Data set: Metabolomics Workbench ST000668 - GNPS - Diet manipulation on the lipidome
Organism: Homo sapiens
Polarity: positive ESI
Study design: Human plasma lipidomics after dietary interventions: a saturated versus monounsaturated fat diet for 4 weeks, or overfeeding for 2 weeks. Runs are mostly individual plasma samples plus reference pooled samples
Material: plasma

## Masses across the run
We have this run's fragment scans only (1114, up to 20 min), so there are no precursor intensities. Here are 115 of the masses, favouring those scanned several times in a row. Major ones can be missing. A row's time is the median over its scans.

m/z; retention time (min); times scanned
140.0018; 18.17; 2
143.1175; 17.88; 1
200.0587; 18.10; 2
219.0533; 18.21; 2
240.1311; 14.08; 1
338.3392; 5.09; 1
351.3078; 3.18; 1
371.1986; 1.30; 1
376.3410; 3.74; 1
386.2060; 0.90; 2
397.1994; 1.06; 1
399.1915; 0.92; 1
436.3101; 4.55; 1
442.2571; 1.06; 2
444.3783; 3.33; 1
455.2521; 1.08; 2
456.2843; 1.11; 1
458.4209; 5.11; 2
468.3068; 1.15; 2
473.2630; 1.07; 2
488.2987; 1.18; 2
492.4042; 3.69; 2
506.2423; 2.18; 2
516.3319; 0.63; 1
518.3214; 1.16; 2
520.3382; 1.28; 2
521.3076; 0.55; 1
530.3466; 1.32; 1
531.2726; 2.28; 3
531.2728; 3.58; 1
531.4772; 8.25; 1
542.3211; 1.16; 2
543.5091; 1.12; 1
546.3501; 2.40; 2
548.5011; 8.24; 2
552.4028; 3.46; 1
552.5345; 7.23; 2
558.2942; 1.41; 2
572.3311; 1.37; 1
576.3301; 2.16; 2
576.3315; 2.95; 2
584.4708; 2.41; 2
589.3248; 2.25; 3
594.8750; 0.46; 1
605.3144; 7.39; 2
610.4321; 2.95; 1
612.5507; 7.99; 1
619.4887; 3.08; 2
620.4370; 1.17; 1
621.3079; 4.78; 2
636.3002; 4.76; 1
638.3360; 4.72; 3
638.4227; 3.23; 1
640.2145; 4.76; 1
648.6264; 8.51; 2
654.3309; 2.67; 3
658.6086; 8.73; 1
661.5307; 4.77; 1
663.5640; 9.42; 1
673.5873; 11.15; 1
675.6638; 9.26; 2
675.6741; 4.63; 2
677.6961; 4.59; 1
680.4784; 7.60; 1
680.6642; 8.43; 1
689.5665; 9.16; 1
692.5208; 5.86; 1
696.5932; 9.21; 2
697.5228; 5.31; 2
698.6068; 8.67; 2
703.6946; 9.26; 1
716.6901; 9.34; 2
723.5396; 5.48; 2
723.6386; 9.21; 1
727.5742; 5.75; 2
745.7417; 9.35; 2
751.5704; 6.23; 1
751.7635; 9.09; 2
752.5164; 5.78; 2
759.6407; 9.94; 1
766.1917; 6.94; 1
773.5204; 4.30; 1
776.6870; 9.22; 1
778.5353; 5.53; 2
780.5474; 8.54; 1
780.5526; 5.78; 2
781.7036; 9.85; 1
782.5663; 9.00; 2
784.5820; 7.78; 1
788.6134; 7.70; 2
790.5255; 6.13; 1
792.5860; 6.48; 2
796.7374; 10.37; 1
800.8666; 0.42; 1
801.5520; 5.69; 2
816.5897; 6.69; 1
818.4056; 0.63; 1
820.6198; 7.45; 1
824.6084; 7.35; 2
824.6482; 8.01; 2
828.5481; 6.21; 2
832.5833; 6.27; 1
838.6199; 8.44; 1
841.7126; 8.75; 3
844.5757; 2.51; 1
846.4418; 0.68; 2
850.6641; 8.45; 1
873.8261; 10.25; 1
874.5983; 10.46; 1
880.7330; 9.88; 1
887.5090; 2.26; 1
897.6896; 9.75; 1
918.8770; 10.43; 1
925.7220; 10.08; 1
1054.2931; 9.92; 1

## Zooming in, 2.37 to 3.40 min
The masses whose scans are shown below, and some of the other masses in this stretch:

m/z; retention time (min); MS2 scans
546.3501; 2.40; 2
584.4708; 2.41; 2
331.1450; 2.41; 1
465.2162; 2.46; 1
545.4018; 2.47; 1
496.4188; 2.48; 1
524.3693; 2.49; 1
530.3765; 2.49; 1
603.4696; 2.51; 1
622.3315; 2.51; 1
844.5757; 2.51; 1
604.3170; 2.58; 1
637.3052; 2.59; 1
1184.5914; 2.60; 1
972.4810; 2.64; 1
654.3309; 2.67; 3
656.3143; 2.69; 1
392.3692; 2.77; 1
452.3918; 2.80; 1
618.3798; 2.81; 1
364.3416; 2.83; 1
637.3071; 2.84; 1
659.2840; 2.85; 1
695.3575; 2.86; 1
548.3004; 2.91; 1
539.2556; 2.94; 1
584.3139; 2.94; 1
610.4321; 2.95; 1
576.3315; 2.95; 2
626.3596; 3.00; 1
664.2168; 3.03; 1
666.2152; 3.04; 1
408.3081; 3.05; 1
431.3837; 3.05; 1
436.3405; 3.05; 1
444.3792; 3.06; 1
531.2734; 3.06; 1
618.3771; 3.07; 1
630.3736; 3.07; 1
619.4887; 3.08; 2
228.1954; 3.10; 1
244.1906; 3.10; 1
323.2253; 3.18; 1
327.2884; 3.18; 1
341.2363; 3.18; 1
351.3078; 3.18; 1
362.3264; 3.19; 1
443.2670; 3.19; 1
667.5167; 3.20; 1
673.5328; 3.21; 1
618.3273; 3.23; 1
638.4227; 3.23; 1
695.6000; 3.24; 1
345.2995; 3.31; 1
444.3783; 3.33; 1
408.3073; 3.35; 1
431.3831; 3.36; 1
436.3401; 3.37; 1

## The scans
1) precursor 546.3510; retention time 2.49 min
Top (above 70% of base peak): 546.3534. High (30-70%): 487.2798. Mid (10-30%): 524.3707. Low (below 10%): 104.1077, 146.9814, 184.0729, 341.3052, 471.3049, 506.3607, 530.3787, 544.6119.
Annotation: Likely the lipid LPC 18:0 or its isomer PC O-18:0 (C26H54NO7P, [M+Na]+).
Peak formulas, by exact mass:
  146.9814: C2H5NaO4P+
  341.3052: C21H41O3+
  487.2798: C23H45NaO7P+ (C3H9N lost)
  506.3607: C26H53NO6P+ (HNaO lost)
  546.3534: C26H54NNaO7P+ (precursor)

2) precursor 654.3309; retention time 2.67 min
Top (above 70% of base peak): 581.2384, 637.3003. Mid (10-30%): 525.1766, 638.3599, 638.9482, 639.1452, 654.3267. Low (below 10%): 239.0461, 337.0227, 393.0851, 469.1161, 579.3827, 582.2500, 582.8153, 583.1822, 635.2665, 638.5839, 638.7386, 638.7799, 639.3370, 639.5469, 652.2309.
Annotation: [M+NH4]+ of C33H50O8P2; best candidate, uncertain: CC(C)(C)c1ccc(OP2(=O)OCC3(CO2)COP(=O)(Oc2ccc(C(C)(C)C)cc2C(C)(C)C)OC3)c(C(C)(C)C)c1.
Peak formulas, by exact mass:
  337.0227: C11H15O8P2+
  393.0851: C15H23O8P2+
  469.1161: C21H27O8P2+
  525.1766: C25H35O8P2+
  581.2384: C29H43O8P2+ (C4H11N lost)
  637.3003: C33H51O8P2+ (NH3 lost)
  654.3267: C33H54NO8P2+ (precursor)
Candidates for C33H50O8P2 [M+NH4]+, with the chance of each:
  CC(C)(C)c1ccc(OP2(=O)OCC3(CO2)COP(=O)(Oc2ccc(C(C)(C)C)cc2C(C)(C)C)OC3)c(C(C)(C)C)c1 0.61
  not listed 0.39

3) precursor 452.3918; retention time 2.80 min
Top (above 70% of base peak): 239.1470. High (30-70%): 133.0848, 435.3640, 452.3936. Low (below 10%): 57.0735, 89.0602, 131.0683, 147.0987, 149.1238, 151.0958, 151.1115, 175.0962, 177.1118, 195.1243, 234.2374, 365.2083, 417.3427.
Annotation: Likely formula C24H50O6 ([M+NH4]+, ion C24H54NO6+). Class: Organooxygen compounds.
Peak formulas, by exact mass:
  151.0958: C6H15O4+
  175.0962: C8H15O4+
  239.1470: C10H23O6+
  452.3936: C24H54NO6+ (precursor)
Candidates for C24H50O6 [M+NH4]+, with the chance of each:
  CCCCCCCCCCCCCCOCCOCCOCCOCCOCCO 0.43
  CCCCCCCCCCCCC(C)OCCOCCOCCOCCOCCO (in silico) 0.05
  not listed 0.52

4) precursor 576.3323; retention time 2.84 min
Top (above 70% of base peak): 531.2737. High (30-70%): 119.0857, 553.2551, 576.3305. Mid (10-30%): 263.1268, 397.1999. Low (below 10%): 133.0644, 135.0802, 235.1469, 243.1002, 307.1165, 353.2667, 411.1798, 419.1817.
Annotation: Precursor loses C2H7N to 531.2737. Low-mass fragments fit 119.0857 C9H11+.

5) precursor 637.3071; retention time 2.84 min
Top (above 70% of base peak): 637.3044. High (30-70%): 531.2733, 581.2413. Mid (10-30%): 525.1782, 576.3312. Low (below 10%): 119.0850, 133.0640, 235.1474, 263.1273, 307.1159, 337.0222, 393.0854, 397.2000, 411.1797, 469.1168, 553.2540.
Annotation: Best ion formula, uncertain: C33H51O8P2+. Another ion of the same compound would help confirm this.

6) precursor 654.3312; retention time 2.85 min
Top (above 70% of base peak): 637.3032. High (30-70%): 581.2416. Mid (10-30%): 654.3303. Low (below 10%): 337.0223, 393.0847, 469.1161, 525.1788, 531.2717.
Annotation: [M+NH4]+ of C33H50O8P2; best candidate, uncertain: CC(C)(C)c1ccc(OP2(=O)OCC3(CO2)COP(=O)(Oc2ccc(C(C)(C)C)cc2C(C)(C)C)OC3)c(C(C)(C)C)c1.
Peak formulas, by exact mass:
  525.1788: C25H35O8P2+
  581.2416: C29H43O8P2+ (C4H11N lost)
  637.3032: C33H51O8P2+ (NH3 lost)
  654.3303: C33H54NO8P2+ (precursor)
Candidates for C33H50O8P2 [M+NH4]+, with the chance of each:
  CC(C)(C)c1ccc(OP2(=O)OCC3(CO2)COP(=O)(Oc2ccc(C(C)(C)C)cc2C(C)(C)C)OC3)c(C(C)(C)C)c1 0.63
  not listed 0.37

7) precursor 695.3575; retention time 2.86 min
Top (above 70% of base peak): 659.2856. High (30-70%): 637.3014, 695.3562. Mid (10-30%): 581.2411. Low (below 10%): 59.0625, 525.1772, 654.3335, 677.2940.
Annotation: Best ion formula, uncertain: C35H57N2O8P2+. Another ion of the same compound would help confirm this.

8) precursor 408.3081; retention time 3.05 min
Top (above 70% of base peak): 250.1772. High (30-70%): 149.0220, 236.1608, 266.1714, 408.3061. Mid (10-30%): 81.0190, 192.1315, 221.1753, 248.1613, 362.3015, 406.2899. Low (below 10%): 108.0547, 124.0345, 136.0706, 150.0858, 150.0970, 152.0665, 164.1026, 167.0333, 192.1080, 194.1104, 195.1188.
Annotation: The ion is C24H42NO4+. This scan alone may not settle the call. Much of the strong signal is not assigned to this ion.

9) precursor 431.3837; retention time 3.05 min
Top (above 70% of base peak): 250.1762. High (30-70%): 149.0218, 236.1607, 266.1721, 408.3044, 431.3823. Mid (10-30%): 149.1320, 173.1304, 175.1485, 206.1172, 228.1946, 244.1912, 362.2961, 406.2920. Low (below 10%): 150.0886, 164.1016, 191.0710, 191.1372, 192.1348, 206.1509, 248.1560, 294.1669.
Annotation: Low-mass fragments fit 149.1320 C11H17+.

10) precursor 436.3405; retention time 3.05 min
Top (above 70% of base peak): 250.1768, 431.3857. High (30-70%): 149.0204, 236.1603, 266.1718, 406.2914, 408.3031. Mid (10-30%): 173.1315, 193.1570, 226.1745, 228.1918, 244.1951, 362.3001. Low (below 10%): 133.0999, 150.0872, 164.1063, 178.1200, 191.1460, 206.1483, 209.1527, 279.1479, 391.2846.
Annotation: The ion is C26H46NO4+. This scan alone may not settle the call. Much of the strong signal is not assigned to this ion.

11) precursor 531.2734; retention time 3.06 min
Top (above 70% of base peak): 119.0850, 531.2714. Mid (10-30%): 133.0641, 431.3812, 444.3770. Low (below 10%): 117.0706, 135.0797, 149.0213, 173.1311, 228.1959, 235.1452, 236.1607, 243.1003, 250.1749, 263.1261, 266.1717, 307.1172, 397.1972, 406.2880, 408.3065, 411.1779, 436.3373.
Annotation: Best ion formula, uncertain: C33H39O6+. Another ion of the same compound would help confirm this.
Peak formulas, by exact mass:
  119.0850: C9H11+
  133.0641: C9H9O+
  263.1261: C15H19O4+
  411.1779: C24H27O6+
  531.2714: C33H39O6+ (precursor)

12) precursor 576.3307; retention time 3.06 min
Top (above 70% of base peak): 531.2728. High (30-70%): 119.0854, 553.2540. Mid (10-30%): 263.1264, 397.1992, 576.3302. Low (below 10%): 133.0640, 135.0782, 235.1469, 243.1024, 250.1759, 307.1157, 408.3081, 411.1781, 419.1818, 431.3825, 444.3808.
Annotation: Precursor loses C2H7N to 531.2728. Low-mass fragments fit 119.0854 C9H11+.

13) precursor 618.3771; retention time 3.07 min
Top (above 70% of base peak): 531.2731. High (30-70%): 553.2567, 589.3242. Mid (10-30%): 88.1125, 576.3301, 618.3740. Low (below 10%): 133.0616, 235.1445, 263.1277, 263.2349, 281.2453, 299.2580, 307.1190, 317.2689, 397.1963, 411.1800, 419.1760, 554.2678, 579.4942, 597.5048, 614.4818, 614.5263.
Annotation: Precursor loses C3H6 to 576.3301. Low-mass fragments fit 88.1125 C5H14N+.

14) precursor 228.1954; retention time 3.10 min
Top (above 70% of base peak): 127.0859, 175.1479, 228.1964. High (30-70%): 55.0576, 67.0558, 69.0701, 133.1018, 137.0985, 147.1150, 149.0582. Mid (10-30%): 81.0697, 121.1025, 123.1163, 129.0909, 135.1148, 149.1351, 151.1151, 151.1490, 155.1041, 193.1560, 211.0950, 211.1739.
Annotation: The ion is C13H26NO2+. Much of the strong signal is not assigned to this ion.

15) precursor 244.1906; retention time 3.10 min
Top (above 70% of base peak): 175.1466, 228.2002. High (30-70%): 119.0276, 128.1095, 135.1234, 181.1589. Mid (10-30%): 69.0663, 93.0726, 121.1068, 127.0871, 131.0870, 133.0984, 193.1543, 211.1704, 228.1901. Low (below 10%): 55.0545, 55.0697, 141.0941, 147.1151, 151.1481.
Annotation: The ion is C13H26NO3+. This scan alone may not settle the call. Much of the strong signal is not assigned to this ion.

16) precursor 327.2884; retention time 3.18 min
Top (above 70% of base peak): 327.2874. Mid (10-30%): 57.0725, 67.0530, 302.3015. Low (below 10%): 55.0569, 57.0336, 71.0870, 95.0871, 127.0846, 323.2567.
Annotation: Best ion formula, uncertain: C20H39O3+. This scan alone may not settle the call.

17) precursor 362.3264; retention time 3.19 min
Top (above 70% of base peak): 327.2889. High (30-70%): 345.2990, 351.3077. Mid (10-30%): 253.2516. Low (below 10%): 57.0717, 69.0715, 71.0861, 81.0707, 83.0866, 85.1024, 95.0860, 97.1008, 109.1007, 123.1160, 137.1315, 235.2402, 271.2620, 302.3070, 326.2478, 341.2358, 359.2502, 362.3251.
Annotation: Likely the lipid MG 17:0 (C20H40O4, [M+NH4]+).
Peak formulas, by exact mass:
  71.0861: C5H11+
  253.2516: C17H33O+
  271.2620: C17H35O2+ (C3H9NO2 lost)
  327.2889: C20H39O3+ (H2O + NH3 lost)
  345.2990: C20H41O4+ (NH3 lost)
  362.3251: C20H44NO4+ (precursor)

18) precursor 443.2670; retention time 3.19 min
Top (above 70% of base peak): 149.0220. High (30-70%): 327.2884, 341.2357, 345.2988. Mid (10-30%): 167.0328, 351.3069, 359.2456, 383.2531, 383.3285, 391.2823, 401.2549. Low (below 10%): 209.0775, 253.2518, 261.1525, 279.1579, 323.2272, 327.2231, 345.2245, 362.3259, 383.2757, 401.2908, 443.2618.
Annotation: Tentative formulas, best first: C20H45O6P2+ 0.19. Precursor loses C2H2O to 401.2549.

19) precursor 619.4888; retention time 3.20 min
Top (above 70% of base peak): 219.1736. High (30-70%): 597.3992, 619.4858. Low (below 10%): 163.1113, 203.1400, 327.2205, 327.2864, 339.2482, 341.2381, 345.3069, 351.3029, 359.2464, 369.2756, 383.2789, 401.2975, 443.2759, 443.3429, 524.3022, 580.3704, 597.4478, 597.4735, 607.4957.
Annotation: Best ion formula, uncertain: C36H68NaO6+. Another ion of the same compound would help confirm this.
Peak formulas, by exact mass:
  219.1736: C15H23O+
  339.2482: C18H36NaO4+
  383.2789: C22H39O5+
  619.4858: C36H68NaO6+ (precursor)

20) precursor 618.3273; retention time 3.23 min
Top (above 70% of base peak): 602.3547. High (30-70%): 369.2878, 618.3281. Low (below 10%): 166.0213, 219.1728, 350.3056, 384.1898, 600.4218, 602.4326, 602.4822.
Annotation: Best ion formula, uncertain: C34H49KN3O5+. Another ion of the same compound would help confirm this. Much of the strong signal is not assigned to this ion.

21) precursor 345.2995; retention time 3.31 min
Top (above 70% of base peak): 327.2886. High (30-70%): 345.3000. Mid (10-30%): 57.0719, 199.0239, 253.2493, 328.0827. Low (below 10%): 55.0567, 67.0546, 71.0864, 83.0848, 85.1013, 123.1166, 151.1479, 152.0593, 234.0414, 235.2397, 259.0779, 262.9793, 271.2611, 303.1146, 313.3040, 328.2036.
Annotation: Tentatively the lipid MG 17:0 (C20H40O4, [M+H]+). This scan alone may not settle the call.
Peak formulas, by exact mass:
  123.1166: C9H15+
  271.2611: C17H35O2+ (C3H6O2 lost)
  327.2886: C20H39O3+ (H2O lost)
  345.3000: C20H41O4+ (precursor)

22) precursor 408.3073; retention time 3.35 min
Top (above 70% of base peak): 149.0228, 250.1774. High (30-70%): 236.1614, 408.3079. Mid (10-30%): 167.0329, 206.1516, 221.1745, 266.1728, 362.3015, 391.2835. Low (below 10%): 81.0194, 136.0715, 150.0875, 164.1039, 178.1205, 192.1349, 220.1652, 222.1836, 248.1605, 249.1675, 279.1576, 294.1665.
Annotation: Best ion formula, uncertain: C22H43NNaO4+.
Peak formulas, by exact mass:
  150.0875: C7H13NNaO+
  164.1039: C8H15NNaO+
  178.1205: C9H17NNaO+
  192.1349: C10H19NNaO+
  206.1516: C11H21NNaO+
  220.1652: C12H23NNaO+
  221.1745: C11H25O4+
  236.1614: C12H23NNaO2+
  248.1605: C13H23NNaO2+
  250.1774: C13H25NNaO2+
  266.1728: C13H25NNaO3+
  362.3015: C21H41NNaO2+ (CH2O2 lost)
  408.3079: C22H43NNaO4+ (precursor)

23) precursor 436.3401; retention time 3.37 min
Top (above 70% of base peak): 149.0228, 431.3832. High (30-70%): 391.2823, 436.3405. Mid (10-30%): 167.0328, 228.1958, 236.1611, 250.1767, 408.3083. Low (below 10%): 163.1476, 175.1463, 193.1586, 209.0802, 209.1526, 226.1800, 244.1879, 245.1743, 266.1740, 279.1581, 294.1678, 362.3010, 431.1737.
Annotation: Best ion formula, uncertain: C26H46NO4+.
Peak formulas, by exact mass:
  149.0228: C8H5O3+
  167.0328: C8H7O4+
  228.1958: C13H26NO2+
  245.1743: C13H25O4+
  266.1740: C15H24NO3+
  279.1581: C16H23O4+
  391.2823: C24H39O4+ (C2H7N lost)
  408.3083: C24H42NO4+ (C2H4 lost)
  436.3405: C26H46NO4+ (precursor)

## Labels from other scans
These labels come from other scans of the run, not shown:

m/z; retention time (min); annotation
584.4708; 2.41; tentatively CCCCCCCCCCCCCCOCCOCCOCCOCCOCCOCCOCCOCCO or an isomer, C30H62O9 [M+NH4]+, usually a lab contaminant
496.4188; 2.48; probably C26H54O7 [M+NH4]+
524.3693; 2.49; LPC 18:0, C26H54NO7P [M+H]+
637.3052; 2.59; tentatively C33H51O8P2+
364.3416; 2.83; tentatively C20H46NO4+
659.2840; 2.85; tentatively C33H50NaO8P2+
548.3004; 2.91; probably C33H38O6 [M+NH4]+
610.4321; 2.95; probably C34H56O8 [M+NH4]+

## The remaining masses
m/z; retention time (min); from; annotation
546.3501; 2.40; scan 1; likely LPC 18:0 or its isomer PC O-18:0, C26H54NO7P [M+Na]+
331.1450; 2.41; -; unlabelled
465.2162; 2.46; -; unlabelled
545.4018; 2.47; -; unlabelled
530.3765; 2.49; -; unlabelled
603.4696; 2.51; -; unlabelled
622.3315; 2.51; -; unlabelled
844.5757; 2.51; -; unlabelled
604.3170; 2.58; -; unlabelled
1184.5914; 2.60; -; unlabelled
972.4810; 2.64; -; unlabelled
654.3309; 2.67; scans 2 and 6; tentatively CC(C)(C)c1ccc(OP2(=O)OCC3(CO2)COP(=O)(Oc2ccc(C(C)(C)C)cc2C(C)(C)C)OC3)c(C(C)(C)C)c1, C33H50O8P2 [M+NH4]+, usually a lab contaminant
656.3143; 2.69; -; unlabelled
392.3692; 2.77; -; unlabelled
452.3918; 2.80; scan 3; probably C24H50O6 [M+NH4]+
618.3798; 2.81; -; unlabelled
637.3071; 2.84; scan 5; tentatively C33H51O8P2+
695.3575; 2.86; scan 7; tentatively C35H57N2O8P2+
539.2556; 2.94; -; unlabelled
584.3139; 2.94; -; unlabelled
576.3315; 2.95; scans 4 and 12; unlabelled
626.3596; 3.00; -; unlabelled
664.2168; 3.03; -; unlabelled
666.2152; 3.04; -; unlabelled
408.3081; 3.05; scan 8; probably C24H42NO4+ (the spectrum may be mixed)
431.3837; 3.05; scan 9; unlabelled
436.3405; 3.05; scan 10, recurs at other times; probably C26H46NO4+ (the spectrum may be mixed) (perhaps background, or a peak's tail)
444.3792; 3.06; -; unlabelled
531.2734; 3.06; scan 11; tentatively C33H39O6+
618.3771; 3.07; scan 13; unlabelled
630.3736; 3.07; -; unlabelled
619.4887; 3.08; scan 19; tentatively C36H68NaO6+
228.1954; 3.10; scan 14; probably C13H26NO2+ (the spectrum may be mixed)
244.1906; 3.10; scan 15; probably C13H26NO3+ (the spectrum may be mixed)
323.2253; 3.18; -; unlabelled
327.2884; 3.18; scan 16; tentatively C20H39O3+
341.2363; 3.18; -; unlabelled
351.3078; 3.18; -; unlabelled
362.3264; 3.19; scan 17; likely MG 17:0, C20H40O4 [M+NH4]+
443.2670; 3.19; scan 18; unlabelled
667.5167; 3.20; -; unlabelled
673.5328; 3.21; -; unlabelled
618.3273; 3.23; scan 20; tentatively C34H49KN3O5+ (the spectrum may be mixed)
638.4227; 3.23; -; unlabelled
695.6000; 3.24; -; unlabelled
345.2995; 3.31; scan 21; tentatively MG 17:0, C20H40O4 [M+H]+
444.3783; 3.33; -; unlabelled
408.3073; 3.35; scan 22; tentatively C22H43NNaO4+
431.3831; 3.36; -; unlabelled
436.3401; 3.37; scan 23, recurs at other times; tentatively C26H46NO4+ (perhaps background, or a peak's tail)